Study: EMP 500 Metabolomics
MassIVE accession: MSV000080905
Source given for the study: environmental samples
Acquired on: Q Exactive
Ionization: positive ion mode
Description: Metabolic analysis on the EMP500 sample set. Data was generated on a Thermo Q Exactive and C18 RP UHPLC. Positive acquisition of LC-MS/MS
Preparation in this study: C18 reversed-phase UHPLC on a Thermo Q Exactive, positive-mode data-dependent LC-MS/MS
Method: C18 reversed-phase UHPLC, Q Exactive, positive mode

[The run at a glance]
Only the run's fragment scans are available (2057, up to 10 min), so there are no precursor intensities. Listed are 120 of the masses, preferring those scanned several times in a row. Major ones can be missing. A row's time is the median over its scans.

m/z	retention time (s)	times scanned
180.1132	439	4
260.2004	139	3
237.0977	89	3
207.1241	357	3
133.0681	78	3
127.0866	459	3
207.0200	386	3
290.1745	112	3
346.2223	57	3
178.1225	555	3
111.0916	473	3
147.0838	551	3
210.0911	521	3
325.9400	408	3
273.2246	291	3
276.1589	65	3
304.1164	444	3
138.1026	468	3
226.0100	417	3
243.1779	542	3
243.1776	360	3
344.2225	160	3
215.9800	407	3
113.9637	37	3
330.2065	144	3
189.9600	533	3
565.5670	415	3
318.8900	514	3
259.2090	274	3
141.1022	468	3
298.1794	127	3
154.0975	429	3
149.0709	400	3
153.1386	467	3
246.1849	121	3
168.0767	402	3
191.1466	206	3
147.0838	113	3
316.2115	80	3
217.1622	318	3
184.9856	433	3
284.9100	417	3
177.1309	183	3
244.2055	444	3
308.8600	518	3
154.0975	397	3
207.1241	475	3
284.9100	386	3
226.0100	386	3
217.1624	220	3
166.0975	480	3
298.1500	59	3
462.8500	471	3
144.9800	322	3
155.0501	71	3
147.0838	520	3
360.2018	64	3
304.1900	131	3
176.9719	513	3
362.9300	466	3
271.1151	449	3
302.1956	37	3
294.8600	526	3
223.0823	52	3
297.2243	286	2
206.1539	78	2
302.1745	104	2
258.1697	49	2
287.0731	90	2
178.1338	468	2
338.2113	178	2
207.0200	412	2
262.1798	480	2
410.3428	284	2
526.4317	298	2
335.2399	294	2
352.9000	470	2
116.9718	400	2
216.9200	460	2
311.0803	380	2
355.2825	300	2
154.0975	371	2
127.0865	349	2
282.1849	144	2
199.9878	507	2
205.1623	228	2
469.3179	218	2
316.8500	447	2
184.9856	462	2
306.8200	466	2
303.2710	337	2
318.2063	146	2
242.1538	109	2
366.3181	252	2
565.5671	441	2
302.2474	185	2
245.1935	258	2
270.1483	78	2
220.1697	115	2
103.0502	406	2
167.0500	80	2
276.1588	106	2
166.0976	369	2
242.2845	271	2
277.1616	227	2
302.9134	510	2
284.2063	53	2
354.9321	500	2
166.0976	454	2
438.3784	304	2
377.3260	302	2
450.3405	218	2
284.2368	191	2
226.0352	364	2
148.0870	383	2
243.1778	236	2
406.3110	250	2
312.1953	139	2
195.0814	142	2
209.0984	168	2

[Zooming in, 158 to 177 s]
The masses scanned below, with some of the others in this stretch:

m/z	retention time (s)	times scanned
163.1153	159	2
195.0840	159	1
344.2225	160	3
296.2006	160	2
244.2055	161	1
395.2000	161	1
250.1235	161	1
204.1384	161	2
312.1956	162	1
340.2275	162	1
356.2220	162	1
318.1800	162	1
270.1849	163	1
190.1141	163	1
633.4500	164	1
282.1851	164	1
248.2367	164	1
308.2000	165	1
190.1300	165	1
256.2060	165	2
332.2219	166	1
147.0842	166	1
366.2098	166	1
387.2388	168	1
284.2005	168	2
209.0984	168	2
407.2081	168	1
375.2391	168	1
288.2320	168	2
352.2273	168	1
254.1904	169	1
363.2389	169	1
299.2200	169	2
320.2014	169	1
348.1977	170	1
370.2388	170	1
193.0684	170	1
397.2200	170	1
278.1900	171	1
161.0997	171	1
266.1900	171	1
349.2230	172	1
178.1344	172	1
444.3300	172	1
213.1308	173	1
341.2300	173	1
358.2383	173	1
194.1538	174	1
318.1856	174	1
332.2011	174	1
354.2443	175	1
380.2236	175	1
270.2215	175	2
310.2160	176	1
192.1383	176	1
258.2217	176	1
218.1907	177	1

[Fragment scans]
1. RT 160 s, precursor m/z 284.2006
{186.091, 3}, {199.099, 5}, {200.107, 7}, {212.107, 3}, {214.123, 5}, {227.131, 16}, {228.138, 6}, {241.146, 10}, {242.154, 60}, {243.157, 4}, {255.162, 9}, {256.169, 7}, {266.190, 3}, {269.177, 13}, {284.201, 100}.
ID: Composition C19H26NO+; not identified further. Estimated probability 0.99.
Fragment ions:
  186.091 = C12H12NO+ loss of C7H14
  200.107 = C13H14NO+ loss of C6H12
  212.107 = C14H14NO+ loss of C5H12
  214.123 = C14H16NO+ loss of C5H10
  227.131 = C15H17NO+•
  228.138 = C15H18NO+ loss of C4H8
  241.146 = C16H19NO+•
  242.154 = C16H20NO+ loss of C3H6
  255.162 = C17H21NO+•
  256.169 = C17H22NO+ loss of C2H4
  266.190 = C19H24N+ loss of H2O
  269.177 = C18H23NO+•
  284.201 = precursor

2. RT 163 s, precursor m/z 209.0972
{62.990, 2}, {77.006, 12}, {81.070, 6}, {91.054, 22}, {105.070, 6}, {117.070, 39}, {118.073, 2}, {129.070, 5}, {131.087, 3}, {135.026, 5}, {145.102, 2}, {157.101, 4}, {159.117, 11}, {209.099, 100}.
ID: Composition C10H18NaOS+; not identified further. Another ion of the same compound would help confirm this.

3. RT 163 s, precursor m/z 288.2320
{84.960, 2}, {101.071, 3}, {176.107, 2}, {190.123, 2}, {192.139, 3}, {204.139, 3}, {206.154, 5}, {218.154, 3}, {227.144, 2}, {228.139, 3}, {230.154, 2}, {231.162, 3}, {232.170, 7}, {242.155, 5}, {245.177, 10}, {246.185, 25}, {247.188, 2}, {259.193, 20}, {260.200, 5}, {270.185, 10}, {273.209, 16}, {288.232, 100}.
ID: Ion C19H30NO+, likely [M+H]+ of C19H29NO; structure open. Estimated probability 0.87.
Fragment ions:
  176.107 = C11H14NO+
  190.123 = C12H16NO+ loss of C7H14
  192.139 = C12H18NO+ loss of C7H12
  204.139 = C13H18NO+ loss of C6H12
  206.154 = C13H20NO+ loss of C6H10
  218.154 = C14H20NO+ loss of C5H10
  230.154 = C15H20NO+ loss of C4H10
  231.162 = C15H21NO+•
  232.170 = C15H22NO+ loss of C4H8
  245.177 = C16H23NO+•
  246.185 = C16H24NO+ loss of C3H6
  259.193 = C17H25NO+•
  260.200 = C17H26NO+ loss of C2H4
  273.209 = C18H27NO+•
  288.232 = precursor

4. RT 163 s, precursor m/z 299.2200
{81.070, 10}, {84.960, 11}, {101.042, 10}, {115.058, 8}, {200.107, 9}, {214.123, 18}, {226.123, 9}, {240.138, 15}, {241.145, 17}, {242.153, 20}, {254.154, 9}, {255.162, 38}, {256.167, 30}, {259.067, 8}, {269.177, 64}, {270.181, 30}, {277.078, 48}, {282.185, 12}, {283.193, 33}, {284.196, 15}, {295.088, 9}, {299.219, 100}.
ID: By mass alone: 81.070 C6H9+.

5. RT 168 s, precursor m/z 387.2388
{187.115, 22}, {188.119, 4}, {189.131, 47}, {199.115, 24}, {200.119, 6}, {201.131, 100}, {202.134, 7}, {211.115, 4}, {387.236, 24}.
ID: Tentative composition C20H35O7+. Another ion of the same compound would help confirm this. Much of the strong signal is not assigned to this ion.

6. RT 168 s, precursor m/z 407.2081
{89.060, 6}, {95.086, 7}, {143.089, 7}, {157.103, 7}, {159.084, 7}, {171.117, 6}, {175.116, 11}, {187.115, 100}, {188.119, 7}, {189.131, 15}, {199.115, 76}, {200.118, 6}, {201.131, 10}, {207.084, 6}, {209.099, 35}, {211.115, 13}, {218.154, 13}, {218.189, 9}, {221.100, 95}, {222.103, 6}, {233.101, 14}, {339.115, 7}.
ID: By mass alone: 171.117 C13H15+, 95.086 C7H11+, 89.060 C4H9O2+.

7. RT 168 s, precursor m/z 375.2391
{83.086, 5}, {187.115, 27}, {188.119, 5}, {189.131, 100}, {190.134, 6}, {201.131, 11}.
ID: By mass alone: 83.086 C6H11+. Tentative formulas, best first: C20H39O2S2+ 0.25.

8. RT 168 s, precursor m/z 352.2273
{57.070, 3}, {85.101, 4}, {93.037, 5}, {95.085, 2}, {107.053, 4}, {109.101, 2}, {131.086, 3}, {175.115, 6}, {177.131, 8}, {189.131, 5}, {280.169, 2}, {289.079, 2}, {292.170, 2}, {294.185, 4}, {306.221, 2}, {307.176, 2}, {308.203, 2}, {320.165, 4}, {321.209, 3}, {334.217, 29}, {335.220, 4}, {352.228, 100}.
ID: Tentative composition C23H30NO2+. Estimated probability 0.57.
Fragment ions:
  57.070 = C4H9+
  85.101 = C6H13+
  95.085 = C7H11+
  109.101 = C8H13+
  131.086 = C10H11+
  280.169 = C19H22NO+ loss of C4H8O
  292.170 = C20H22NO+ loss of C3H8O
  294.185 = C20H24NO+ loss of C3H6O
  306.221 = C22H28N+ loss of CH2O2
  308.203 = C21H26NO+ loss of C2H4O
  334.217 = C23H28NO+ loss of H2O
  352.228 = precursor

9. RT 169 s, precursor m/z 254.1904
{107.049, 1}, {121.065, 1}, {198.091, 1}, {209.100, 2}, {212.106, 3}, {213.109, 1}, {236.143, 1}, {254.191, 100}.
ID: Tentative composition C18H24N+. Possibly formed in the source.

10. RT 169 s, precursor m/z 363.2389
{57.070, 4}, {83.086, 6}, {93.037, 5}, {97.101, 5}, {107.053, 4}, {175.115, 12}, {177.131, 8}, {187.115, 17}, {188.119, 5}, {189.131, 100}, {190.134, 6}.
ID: By mass alone: 97.101 C7H13+, 83.086 C6H11+. Tentative formulas, best first: C19H39O2S2+ 0.22.

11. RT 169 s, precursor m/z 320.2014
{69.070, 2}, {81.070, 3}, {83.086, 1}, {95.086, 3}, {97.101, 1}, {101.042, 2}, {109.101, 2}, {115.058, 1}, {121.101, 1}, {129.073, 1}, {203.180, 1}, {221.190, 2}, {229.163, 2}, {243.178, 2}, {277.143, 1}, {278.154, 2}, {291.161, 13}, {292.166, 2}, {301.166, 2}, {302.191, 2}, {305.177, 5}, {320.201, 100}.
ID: Tentative composition C22H26NO+. Another ion of the same compound would help confirm this. Estimated probability 0.86.
Fragment ions:
  69.070 = C5H9+
  81.070 = C6H9+
  83.086 = C6H11+
  95.086 = C7H11+
  97.101 = C7H13+
  109.101 = C8H13+
  121.101 = C9H13+
  278.154 = C19H20NO+ loss of C3H6
  291.161 = C20H21NO+•
  302.191 = C22H24N+ loss of H2O
  305.177 = C21H23NO+•
  320.201 = precursor

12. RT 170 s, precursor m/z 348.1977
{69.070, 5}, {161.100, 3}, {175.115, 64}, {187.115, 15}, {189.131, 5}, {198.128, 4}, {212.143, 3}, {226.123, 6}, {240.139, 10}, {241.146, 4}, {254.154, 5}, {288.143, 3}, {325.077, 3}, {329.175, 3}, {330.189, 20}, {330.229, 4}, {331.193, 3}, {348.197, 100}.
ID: Precursor loses H2O to 330.189. Tentative formulas, best first: C20H30NO2S+ 0.73. The first would be C20H29NO2S as [M+H]+. Under C20H30NO2S+: fragments: 330.189 C20H28NOS+, 288.143 C17H22NOS+, 254.154 C17H20NO+, 240.139 C16H18NO+, 226.123 C15H16NO+, 212.143 C15H18N+, 198.128 C14H16N+, 189.131 C10H21OS+, 187.115 C10H19OS+, 175.115 C9H19OS+, 161.100 C8H17OS+, 69.070 C5H9+.

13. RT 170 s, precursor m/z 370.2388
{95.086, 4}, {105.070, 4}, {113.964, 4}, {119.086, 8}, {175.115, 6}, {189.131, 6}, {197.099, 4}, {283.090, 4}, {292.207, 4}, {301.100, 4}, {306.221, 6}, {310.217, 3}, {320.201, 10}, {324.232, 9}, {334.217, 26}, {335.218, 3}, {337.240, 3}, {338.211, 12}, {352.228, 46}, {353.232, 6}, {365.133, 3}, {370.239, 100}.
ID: Ion C23H32NO3+, likely [M+H]+ of C23H31NO3; structure open. Estimated probability 0.77.
Fragment ions:
  95.086 = C7H11+
  105.070 = C8H9+
  119.086 = C9H11+
  292.207 = C21H26N+ loss of C2H6O3
  306.221 = C22H28N+ loss of CH2O2 + H2O
  310.217 = C21H28NO+ loss of C2H4O2
  320.201 = C22H26NO+
  324.232 = C22H30NO+ loss of CH2O2
  334.217 = C23H28NO+ loss of 2 H2O
  338.211 = C22H28NO2+ loss of CH4O
  352.228 = C23H30NO2+ loss of H2O
  370.239 = precursor
Structure candidates for C23H31NO3 [M+H]+, most likely first:
  COC(=O)C1=C2CCC3=C2C2(C1)C1(C)CCC4C(C)CN(CC1CC3)C42O 0.12
  Daphniyunnine A, COC(=O)C1CC23C(=O)C4CC5N(CC4C)CC(CCC4=C2C1CC4)C53C 0.04
  not listed 0.84

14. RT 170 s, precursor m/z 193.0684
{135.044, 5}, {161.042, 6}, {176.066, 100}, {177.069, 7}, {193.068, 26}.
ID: Tentative formulas, best first: C11H13OS+ 0.92.

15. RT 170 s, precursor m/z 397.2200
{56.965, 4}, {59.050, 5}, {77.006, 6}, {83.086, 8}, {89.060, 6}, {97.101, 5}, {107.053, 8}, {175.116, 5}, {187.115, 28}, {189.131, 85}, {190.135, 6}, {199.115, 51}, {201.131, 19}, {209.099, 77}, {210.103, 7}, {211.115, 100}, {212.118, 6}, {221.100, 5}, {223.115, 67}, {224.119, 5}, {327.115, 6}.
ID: Possibly a dimer of the ion at 199.115. By mass alone: 97.101 C7H13+, 89.060 C4H9O2+, 83.086 C6H11+, 59.050 C3H7O+. Tentative formulas, best first: C25H33O2S+ 0.16.

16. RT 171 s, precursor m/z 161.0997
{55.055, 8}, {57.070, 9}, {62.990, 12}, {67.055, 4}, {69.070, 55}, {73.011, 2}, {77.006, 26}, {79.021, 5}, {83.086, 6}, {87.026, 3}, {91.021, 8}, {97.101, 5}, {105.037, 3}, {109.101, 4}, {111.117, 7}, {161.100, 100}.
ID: Ion C8H17OS+, likely [M+H]+ of C8H16OS; structure open. Estimated probability 0.85.
Fragment ions:
  55.055 = C4H7+
  57.070 = C4H9+
  62.990 = CH3OS+ loss of C7H14
  67.055 = C5H7+
  69.070 = C5H9+ loss of C3H8OS
  73.011 = C3H5S+ loss of C5H12O
  77.006 = C2H5OS+ loss of C6H12
  79.021 = C2H7OS+ loss of C6H10
  83.086 = C6H11+ loss of C2H6OS
  87.026 = C4H7S+ loss of C4H10O
  91.021 = C3H7OS+ loss of C5H10
  97.101 = C7H13+ loss of CH4OS
  105.037 = C4H9OS+ loss of C4H8
  109.101 = C8H13+
  111.117 = C8H15+ loss of H2OS
  161.100 = precursor
Structure candidates for C8H16OS [M+H]+, most likely first:
  1-sulfinyloctane, CCCCCCCC=S=O 0.22
  3-butyl-1-oxido-2,3,4,5-tetrahydrothiophen-1-ium, CCCCC1CC[S+]([O-])C1 0.04
  2,4,6-trimethylthiane 1-oxide, CC1CC(C)S(=O)C(C)C1 0.04
  not listed 0.70

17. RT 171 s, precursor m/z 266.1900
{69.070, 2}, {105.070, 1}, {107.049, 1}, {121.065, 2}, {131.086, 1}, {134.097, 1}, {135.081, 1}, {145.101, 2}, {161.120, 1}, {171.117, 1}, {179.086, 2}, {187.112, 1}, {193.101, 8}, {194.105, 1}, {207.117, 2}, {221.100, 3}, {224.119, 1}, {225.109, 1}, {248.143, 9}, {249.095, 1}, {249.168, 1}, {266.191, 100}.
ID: Tentative composition C19H24N+. Estimated probability 0.64.
Fragment ions:
  69.070 = C5H9+
  105.070 = C8H9+
  131.086 = C10H11+
  134.097 = C9H12N+
  145.101 = C11H13+
  161.120 = C11H15N+•
  171.117 = C13H15+ loss of C6H9N
  179.086 = C14H11+ loss of C5H13N
  193.101 = C15H13+ loss of C4H11N
  207.117 = C16H15+ loss of C3H9N
  266.191 = precursor

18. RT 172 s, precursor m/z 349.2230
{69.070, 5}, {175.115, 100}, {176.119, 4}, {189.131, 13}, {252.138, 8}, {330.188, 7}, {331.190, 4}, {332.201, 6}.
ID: Composition C18H37O2S2+; not identified further. Another ion of the same compound would help confirm this. Estimated probability 0.91.
Fragment ions:
  69.070 = C5H9+
  175.115 = C9H19OS+
  189.131 = C10H21OS+

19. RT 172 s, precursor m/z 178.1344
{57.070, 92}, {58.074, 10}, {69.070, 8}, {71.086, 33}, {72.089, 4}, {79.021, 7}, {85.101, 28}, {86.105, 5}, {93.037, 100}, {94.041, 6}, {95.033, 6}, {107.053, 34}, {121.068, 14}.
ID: Ion C9H21OS+, likely [M+H]+ of C9H20OS; structure open. The selected precursor is its M+1 isotope peak. Estimated probability 0.91.

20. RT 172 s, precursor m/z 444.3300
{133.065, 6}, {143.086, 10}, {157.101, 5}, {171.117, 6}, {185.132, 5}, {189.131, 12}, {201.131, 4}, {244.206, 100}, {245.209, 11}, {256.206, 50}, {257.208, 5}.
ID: By mass alone: 171.117 C13H15+, 157.101 C12H13+, 143.086 C11H11+.

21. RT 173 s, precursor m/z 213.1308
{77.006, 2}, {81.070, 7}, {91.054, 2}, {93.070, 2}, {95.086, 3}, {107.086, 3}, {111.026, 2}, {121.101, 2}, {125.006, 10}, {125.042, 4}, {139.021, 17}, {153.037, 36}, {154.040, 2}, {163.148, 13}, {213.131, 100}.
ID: Tentative composition C12H21OS+. This spectrum alone may not be enough to confirm it.

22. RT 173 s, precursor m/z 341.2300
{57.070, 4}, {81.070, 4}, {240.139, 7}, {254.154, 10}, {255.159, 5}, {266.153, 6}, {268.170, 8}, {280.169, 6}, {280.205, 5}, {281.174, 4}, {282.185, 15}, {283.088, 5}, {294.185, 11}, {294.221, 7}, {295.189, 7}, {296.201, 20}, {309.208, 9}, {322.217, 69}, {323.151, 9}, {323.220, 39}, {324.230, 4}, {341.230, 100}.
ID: Precursor loses H2O to 323.220, C2H6O to 295.189. By mass alone: 81.070 C6H9+, 57.070 C4H9+.

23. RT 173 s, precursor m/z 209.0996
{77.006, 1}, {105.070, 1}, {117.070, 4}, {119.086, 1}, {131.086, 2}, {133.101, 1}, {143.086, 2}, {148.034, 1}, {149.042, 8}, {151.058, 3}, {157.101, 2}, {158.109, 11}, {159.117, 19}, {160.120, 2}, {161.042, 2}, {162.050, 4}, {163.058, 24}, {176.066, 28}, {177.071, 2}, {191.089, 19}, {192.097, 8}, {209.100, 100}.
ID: Composition C12H17OS+; not identified further. Estimated probability 0.99.
Fragment ions:
  77.006 = C2H5OS+
  105.070 = C8H9+
  117.070 = C9H9+ loss of C3H8OS
  119.086 = C9H11+ loss of C3H6OS
  131.086 = C10H11+ loss of C2H6OS
  133.101 = C10H13+ loss of C2H4OS
  143.086 = C11H11+
  149.042 = C9H9S+ loss of C3H8O
  151.058 = C9H11S+ loss of C3H6O
  157.101 = C12H13+
  158.109 = C12H14+•
  159.117 = C12H15+ loss of H2OS
  161.042 = C10H9S+
  162.050 = C10H10S+•
  163.058 = C10H11S+ loss of C2H6O
  176.066 = C11H12S+•
  191.089 = C12H15S+ loss of H2O
  192.097 = C12H16S+•
  209.100 = precursor

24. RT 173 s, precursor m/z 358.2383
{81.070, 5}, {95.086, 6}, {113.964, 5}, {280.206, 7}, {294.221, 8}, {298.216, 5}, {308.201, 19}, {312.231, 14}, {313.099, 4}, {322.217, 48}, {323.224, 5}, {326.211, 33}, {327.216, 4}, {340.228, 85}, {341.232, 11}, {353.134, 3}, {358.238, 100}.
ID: Ion C22H32NO3+, likely [M+H]+ of C22H31NO3; structure open. Estimated probability 0.83.
Fragment ions:
  81.070 = C6H9+
  95.086 = C7H11+
  280.206 = C20H26N+ loss of C2H6O3
  294.221 = C21H28N+ loss of CH2O2 + H2O
  298.216 = C20H28NO+ loss of C2H4O2
  308.201 = C21H26NO+
  312.231 = C21H30NO+ loss of CH2O2
  322.217 = C22H28NO+ loss of 2 H2O
  326.211 = C21H28NO2+ loss of CH4O
  340.228 = C22H30NO2+ loss of H2O
  358.238 = precursor
Structure candidates for C22H31NO3 [M+H]+, most likely first:
  Epostane, CC1(O)CCC2C3CCC45OC4(C)C(O)=C(C#N)CC5(C)C3CCC21C 0.23
  not listed 0.77

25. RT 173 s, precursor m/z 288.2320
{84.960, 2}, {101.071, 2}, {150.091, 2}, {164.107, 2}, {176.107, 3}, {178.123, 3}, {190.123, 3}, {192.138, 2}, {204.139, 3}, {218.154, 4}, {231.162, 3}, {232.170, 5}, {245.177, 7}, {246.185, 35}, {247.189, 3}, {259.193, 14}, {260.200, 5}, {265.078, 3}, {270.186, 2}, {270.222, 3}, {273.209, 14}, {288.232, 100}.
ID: Ion C19H30NO+, likely [M+H]+ of C19H29NO; structure open. Estimated probability 0.87.
Fragment ions:
  150.091 = C9H12NO+
  164.107 = C10H14NO+
  176.107 = C11H14NO+
  178.123 = C11H16NO+
  190.123 = C12H16NO+ loss of C7H14
  192.138 = C12H18NO+ loss of C7H12
  204.139 = C13H18NO+ loss of C6H12
  218.154 = C14H20NO+ loss of C5H10
  232.170 = C15H22NO+ loss of C4H8
  245.177 = C16H23NO+•
  246.185 = C16H24NO+ loss of C3H6
  259.193 = C17H25NO+•
  260.200 = C17H26NO+ loss of C2H4
  270.222 = C19H28N+ loss of H2O
  273.209 = C18H27NO+•
  288.232 = precursor

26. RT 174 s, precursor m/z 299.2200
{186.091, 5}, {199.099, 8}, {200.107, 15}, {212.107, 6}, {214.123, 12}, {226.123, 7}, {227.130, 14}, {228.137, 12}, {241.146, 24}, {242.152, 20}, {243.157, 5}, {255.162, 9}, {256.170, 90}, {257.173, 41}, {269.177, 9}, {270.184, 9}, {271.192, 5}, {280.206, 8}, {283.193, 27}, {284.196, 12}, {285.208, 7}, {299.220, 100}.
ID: Ion C20H28NO+, likely [M+H]+ of C20H27NO; structure open. The selected precursor is its M+1 isotope peak. Estimated probability 0.70.

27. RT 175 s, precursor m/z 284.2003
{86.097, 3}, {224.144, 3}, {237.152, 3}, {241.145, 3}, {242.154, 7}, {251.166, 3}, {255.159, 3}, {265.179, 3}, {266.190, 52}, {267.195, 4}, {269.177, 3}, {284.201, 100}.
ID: Composition C19H26NO+; not identified further. Estimated probability 0.99.
Fragment ions:
  86.097 = C5H12N+
  224.144 = C16H18N+ loss of C3H8O
  242.154 = C16H20NO+ loss of C3H6
  266.190 = C19H24N+ loss of H2O
  284.201 = precursor

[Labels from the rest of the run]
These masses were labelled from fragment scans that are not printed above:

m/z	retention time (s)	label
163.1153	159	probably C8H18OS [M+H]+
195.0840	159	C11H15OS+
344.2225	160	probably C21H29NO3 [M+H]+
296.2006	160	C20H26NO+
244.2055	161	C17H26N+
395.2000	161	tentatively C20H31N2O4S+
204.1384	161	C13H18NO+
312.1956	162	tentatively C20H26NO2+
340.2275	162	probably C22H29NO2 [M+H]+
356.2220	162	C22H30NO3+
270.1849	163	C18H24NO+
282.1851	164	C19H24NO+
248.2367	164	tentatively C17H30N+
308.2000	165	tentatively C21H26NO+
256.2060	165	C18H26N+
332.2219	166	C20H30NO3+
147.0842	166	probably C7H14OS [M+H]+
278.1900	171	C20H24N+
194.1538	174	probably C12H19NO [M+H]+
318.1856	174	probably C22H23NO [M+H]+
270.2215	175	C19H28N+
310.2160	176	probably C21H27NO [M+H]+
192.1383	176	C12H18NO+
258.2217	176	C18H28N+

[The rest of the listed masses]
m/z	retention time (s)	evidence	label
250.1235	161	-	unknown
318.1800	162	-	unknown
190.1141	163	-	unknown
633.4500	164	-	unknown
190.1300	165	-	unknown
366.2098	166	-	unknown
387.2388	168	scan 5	tentatively C20H35O7+ (the spectrum may be mixed)
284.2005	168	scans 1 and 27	C19H26NO+
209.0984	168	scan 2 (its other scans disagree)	probably C10H18NaOS+
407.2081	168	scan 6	unknown
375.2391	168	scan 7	unknown
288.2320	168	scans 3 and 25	probably C19H29NO [M+H]+
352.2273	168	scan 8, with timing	probably [M+H-H2O]+ of the molecule that gives 370.2388 (C23H31NO3)
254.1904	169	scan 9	tentatively C18H24N+
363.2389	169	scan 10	unknown
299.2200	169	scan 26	perhaps an isotope peak of C20H28NO+
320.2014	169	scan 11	tentatively C22H26NO+
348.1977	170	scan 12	unknown
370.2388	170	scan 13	probably C23H31NO3 [M+H]+
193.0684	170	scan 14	unknown
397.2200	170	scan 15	unknown
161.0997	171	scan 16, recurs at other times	probably C8H16OS [M+H]+ (perhaps background, or a peak's tail)
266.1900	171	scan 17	tentatively C19H24N+
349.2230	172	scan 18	probably C18H37O2S2+
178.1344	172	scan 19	perhaps an isotope peak of C9H21OS+
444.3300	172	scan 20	unknown
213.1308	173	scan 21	tentatively C12H21OS+
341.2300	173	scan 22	unknown
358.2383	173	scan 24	probably C22H31NO3 [M+H]+
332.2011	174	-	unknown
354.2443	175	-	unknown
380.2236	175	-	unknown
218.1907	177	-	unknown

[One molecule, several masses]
- At 170 s, 2 masses probably come from one molecule, C23H31NO3: 370.2388 [M+H]+ and 352.2273 [M+H-H2O]+.